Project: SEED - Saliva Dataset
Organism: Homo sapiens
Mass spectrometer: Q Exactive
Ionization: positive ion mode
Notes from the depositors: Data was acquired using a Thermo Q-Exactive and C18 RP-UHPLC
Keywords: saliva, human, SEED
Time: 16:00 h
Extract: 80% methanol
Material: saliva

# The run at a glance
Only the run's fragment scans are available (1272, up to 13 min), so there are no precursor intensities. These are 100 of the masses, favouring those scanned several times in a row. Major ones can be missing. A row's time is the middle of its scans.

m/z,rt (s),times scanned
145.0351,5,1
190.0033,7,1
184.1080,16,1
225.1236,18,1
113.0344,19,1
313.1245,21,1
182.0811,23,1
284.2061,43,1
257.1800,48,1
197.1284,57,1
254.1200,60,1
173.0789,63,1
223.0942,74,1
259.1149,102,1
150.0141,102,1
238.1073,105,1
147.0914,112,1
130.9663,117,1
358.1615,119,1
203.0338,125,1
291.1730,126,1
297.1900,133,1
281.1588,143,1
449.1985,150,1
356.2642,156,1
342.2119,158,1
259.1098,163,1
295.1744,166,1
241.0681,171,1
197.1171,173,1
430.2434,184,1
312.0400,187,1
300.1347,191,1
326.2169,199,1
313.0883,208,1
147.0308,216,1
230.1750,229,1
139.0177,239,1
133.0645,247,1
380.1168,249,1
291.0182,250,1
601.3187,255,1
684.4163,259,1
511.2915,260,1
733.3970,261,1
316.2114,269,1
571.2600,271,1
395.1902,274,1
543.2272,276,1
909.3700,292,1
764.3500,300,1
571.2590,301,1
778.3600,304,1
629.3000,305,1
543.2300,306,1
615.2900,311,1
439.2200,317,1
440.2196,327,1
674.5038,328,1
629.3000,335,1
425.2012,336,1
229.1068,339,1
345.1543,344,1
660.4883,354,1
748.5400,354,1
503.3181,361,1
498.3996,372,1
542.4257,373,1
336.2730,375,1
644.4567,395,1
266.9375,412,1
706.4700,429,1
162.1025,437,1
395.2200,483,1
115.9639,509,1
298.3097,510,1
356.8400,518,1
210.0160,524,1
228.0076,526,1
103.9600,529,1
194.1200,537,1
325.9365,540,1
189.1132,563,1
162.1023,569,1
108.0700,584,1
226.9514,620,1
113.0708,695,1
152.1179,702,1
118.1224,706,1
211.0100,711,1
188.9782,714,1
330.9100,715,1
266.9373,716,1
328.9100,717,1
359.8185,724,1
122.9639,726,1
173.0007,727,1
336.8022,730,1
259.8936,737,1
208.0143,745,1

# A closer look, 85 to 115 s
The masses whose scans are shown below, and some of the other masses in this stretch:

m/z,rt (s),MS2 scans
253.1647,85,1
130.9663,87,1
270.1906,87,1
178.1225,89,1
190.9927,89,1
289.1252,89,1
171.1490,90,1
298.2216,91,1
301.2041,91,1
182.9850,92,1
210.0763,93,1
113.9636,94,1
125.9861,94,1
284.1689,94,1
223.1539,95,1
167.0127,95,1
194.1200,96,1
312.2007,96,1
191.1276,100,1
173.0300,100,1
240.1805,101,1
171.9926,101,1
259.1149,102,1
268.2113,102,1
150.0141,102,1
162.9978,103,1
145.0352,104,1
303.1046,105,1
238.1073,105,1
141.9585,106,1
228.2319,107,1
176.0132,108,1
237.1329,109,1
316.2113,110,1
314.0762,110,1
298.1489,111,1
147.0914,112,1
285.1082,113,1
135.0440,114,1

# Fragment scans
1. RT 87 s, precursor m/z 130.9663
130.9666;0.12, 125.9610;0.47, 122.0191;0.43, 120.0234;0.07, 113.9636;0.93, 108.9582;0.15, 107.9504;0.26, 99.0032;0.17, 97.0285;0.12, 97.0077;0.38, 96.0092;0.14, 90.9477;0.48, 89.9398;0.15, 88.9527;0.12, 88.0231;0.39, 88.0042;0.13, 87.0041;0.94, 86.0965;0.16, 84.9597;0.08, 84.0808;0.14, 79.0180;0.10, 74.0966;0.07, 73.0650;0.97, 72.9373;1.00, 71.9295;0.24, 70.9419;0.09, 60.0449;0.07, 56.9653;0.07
Reads as iron adduct ion (FeC2H5NO2+).

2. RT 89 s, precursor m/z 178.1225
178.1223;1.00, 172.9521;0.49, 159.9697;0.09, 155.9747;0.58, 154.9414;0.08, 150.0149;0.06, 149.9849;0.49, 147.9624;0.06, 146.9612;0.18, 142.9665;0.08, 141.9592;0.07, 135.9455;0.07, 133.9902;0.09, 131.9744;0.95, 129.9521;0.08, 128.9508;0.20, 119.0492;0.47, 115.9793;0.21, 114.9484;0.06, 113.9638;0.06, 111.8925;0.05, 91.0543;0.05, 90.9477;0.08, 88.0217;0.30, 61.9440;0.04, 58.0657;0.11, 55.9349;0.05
The ion is C11H16NO+. Much of the strong signal is not assigned to this ion.

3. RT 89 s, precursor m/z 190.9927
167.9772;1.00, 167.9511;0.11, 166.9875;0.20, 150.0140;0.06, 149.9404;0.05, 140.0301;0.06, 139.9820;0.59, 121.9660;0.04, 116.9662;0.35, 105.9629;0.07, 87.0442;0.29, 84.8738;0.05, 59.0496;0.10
Likely inorganic or metal-containing ion.

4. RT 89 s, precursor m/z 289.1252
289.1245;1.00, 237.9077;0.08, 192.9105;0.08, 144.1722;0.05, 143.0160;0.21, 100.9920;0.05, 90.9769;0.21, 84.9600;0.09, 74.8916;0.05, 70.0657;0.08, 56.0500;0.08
Small ions: 70.0657 C4H8N+, 56.0500 C3H6N+. Often a marker: 70.0657 (proline immonium); isomers are possible. Formula: undetermined. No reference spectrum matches.

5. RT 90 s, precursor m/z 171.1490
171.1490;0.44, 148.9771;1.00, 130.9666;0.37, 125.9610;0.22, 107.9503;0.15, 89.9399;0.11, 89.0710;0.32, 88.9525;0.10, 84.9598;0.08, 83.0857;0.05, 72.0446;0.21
Best ion formula, uncertain: C9H19N2O+.

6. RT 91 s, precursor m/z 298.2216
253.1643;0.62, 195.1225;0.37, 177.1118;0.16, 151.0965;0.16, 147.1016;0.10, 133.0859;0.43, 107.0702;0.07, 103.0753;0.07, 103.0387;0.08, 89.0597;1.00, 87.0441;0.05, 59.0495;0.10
Best ion formula, uncertain: C13H32NO6+.
Annotated peaks: m/z 59.0495 C3H7O+ | m/z 87.0441 C4H7O2+ | m/z 89.0597 C4H9O2+ | m/z 103.0387 C4H7O3+ | m/z 103.0753 C5H11O2+ | m/z 107.0702 C4H11O3+ | m/z 133.0859 C6H13O3+ | m/z 147.1016 C7H15O3+ | m/z 151.0965 C6H15O4+ | m/z 195.1225 C8H19O5+ | m/z 253.1643 C11H25O6+ (loss of C2H7N)

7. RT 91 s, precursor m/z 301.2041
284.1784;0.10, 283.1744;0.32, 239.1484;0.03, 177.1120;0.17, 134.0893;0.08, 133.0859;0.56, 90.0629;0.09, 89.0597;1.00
Small ions: 89.0597 C4H9O2+. Often a marker: 89.0597 (polyethylene glycol unit); isomers are possible. Formula: undetermined. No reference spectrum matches.

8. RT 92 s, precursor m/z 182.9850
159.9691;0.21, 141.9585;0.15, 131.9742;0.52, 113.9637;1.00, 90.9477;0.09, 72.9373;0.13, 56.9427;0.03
Likely inorganic or metal-containing ion.

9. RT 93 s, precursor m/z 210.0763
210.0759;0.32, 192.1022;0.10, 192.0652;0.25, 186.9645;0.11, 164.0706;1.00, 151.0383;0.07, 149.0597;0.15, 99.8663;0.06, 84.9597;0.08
C10H12NO4+; most likely C10H11NO4 as [M+H]+. No structure assigned.
Annotated peaks: m/z 149.0597 C9H9O2+ (loss of CH3NO2) | m/z 151.0383 C8H7O3+ (loss of C2H5NO) | m/z 164.0706 C9H10NO2+ (loss of CH2O2) | m/z 192.0652 C10H10NO3+ (loss of H2O) | m/z 210.0759 C10H12NO4+ (precursor)

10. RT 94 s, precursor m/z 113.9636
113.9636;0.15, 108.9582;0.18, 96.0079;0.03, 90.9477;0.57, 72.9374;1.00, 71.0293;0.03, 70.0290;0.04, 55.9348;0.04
Reads as iron adduct ion (FeC2H4NO+).

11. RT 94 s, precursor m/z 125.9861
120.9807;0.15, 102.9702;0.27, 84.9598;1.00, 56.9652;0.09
Reads as calcium adduct ion (CaC3H4NO2+).

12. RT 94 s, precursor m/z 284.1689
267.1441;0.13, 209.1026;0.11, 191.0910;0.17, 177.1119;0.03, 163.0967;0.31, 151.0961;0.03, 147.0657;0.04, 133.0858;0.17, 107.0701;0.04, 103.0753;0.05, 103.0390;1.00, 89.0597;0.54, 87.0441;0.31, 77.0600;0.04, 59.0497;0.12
C11H26NO7+; most likely C11H22O7 as [M+NH4]+. No structure assigned. Class: Carboxylic acids and derivatives.
Annotated peaks: m/z 59.0497 C3H7O+ | m/z 87.0441 C4H7O2+ | m/z 89.0597 C4H9O2+ | m/z 103.0390 C4H7O3+ | m/z 103.0753 C5H11O2+ | m/z 133.0858 C6H13O3+ | m/z 163.0967 C7H15O4+ | m/z 191.0910 C8H15O5+ | m/z 209.1026 C8H17O6+ (loss of C3H9NO) | m/z 267.1441 C11H23O7+ (loss of NH3)

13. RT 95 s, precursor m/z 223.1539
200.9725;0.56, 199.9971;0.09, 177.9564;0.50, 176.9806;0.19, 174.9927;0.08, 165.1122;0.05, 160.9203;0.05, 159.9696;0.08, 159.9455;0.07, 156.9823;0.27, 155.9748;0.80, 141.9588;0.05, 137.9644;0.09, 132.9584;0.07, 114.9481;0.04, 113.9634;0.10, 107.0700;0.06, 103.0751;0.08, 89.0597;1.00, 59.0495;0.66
C10H23O5+; most likely C10H22O5 as [M+H]+. No structure assigned. Much of the strong signal is not assigned to this ion.

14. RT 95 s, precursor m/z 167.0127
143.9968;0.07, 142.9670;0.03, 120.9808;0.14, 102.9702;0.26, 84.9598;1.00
Likely inorganic or metal-containing ion.

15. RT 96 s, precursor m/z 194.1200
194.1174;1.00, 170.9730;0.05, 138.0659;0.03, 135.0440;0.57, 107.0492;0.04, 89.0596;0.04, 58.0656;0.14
C11H16NO2+; most likely C11H15NO2 as [M+H]+. No structure assigned.
Ranked candidates for C11H15NO2 [M+H]+: Butyl 4-aminobenzoate, CCCCOC(=O)c1ccc(N)cc1: 0.20 | pentyl pyridine-4-carboxylate, CCCCCOC(=O)c1ccncc1: 0.04 | not listed: 0.76
Annotated peaks: m/z 58.0656 C3H8N+ | m/z 107.0492 C7H7O+ (loss of C4H9NO) | m/z 135.0440 C8H7O2+ (loss of C3H9N) | m/z 194.1174 C11H16NO2+ (precursor)

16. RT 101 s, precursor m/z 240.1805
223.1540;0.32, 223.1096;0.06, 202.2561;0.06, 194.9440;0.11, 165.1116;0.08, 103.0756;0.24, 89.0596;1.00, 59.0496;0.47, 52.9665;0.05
Best structure, with high confidence: Tetraglyme, COCCOCCOCCOCCOC (C10H22O5, [M+NH4]+).
Ranked candidates for C10H22O5 [M+NH4]+: Tetraglyme, COCCOCCOCCOCCOC: 0.97 | not listed: 0.03
Annotated peaks: m/z 59.0496 C3H7O+ | m/z 89.0596 C4H9O2+ from *COCCOC | m/z 103.0756 C5H11O2+ from *CCOCCOC | m/z 165.1116 C7H17O4+ from *OCCOCCOCCOC | m/z 223.1540 C10H23O5+ (loss of NH3)

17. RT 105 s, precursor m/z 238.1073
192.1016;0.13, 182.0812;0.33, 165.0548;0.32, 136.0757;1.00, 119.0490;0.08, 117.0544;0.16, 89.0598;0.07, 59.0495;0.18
Level 2: C12H15NO4 | [M+H]+ | CCC(=O)NC(Cc1ccc(O)cc1)C(=O)O.
Annotated peaks: m/z 89.0598 C4H9O2+ | m/z 119.0490 C8H7O+ | m/z 136.0757 C8H10NO+ tyrosine immonium | m/z 165.0548 C9H9O3+ from *C(Cc1ccc(O)cc1)C(=O)O | m/z 182.0812 C9H12NO3+ from *NC(Cc1ccc(O)cc1)C(=O)O | m/z 192.1016 C11H14NO2+ (loss of CH2O2)

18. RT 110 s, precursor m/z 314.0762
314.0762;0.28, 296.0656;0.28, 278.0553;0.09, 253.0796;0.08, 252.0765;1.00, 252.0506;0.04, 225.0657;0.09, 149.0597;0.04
C15H12N3O5+; most likely C15H11N3O5 as [M+H]+. No structure assigned.
Annotated peaks: m/z 149.0597 C9H9O2+ | m/z 225.0657 C13H9N2O2+ (loss of C2H3NO3) | m/z 252.0765 C14H10N3O2+ (loss of CH2O3) | m/z 278.0553 C15H8N3O3+ (loss of 2 H2O) | m/z 296.0656 C15H10N3O4+ (loss of H2O) | m/z 314.0762 C15H12N3O5+ (precursor)

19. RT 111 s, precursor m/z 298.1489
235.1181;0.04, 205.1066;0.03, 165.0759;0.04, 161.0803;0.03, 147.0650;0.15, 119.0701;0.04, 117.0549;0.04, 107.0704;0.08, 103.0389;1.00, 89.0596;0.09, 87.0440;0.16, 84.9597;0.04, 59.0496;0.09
C11H24NO8+; most likely C11H20O8 as [M+NH4]+. No structure assigned. Class: Carboxylic acids and derivatives.
Annotated peaks: m/z 59.0496 C3H7O+ | m/z 87.0440 C4H7O2+ | m/z 89.0596 C4H9O2+ | m/z 103.0389 C4H7O3+ | m/z 107.0704 C4H11O3+ | m/z 117.0549 C5H9O3+ | m/z 147.0650 C6H11O4+ | m/z 165.0759 C6H13O5+

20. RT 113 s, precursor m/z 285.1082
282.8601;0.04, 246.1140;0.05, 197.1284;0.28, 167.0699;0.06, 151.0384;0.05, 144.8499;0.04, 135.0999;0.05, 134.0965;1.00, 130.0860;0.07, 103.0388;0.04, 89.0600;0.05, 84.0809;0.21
Formula candidates: C12H17N2O6+ 0.86. The first would be C12H16N2O6 as [M+H]+. Assuming C12H17N2O6+: fragments: 197.1284 C10H17N2O2+, 167.0699 C9H11O3+, 151.0384 C8H7O3+, 134.0965 C9H12N+, 130.0860 C6H12NO2+, 103.0388 C4H7O3+, 89.0600 C4H9O2+, 84.0809 C5H10N+. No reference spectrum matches.

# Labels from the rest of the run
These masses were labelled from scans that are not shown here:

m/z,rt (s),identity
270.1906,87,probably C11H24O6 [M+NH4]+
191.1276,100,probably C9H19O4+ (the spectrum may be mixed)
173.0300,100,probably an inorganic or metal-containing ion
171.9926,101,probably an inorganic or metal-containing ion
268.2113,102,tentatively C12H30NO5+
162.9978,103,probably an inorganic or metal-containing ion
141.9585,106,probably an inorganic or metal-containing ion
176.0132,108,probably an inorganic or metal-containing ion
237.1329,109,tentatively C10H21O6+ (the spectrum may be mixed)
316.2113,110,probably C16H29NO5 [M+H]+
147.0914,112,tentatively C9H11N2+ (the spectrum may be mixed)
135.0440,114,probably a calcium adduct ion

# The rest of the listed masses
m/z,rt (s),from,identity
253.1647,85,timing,probably [M+H]+ of the molecule that gives 270.1906 (C11H24O6)
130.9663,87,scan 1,probably an iron adduct ion
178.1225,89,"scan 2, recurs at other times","probably C11H16NO+ (the spectrum may be mixed) (perhaps background, or a peak's tail)"
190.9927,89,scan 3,probably an inorganic or metal-containing ion
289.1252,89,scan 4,unknown
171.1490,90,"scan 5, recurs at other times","tentatively C9H19N2O+ (perhaps background, or a peak's tail)"
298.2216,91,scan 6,tentatively C13H32NO6+
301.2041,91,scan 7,unknown
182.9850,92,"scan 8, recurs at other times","probably an inorganic or metal-containing ion (perhaps background, or a peak's tail)"
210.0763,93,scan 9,probably C10H11NO4 [M+H]+
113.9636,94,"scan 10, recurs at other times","probably an iron adduct ion (perhaps background, or a peak's tail)"
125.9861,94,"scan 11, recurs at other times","probably a calcium adduct ion (perhaps background, or a peak's tail)"
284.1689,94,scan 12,probably C11H22O7 [M+NH4]+
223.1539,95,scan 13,probably C10H22O5 [M+H]+ (the spectrum may be mixed)
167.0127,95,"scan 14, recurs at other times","probably an inorganic or metal-containing ion (perhaps background, or a peak's tail)"
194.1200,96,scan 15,probably C11H15NO2 [M+H]+
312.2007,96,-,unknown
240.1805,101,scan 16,"Tetraglyme, C10H22O5 [M+NH4]+, usually a lab contaminant"
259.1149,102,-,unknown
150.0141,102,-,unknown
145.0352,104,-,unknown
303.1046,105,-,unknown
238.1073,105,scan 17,"putatively CCC(=O)NC(Cc1ccc(O)cc1)C(=O)O, C12H15NO4 [M+H]+"
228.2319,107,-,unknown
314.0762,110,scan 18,probably C15H11N3O5 [M+H]+
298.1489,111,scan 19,probably C11H20O8 [M+NH4]+
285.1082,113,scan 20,unknown

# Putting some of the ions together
- At 87 s, 2 masses probably come from one molecule, C11H24O6: 270.1906 [M+NH4]+ and 253.1647 [M+H]+.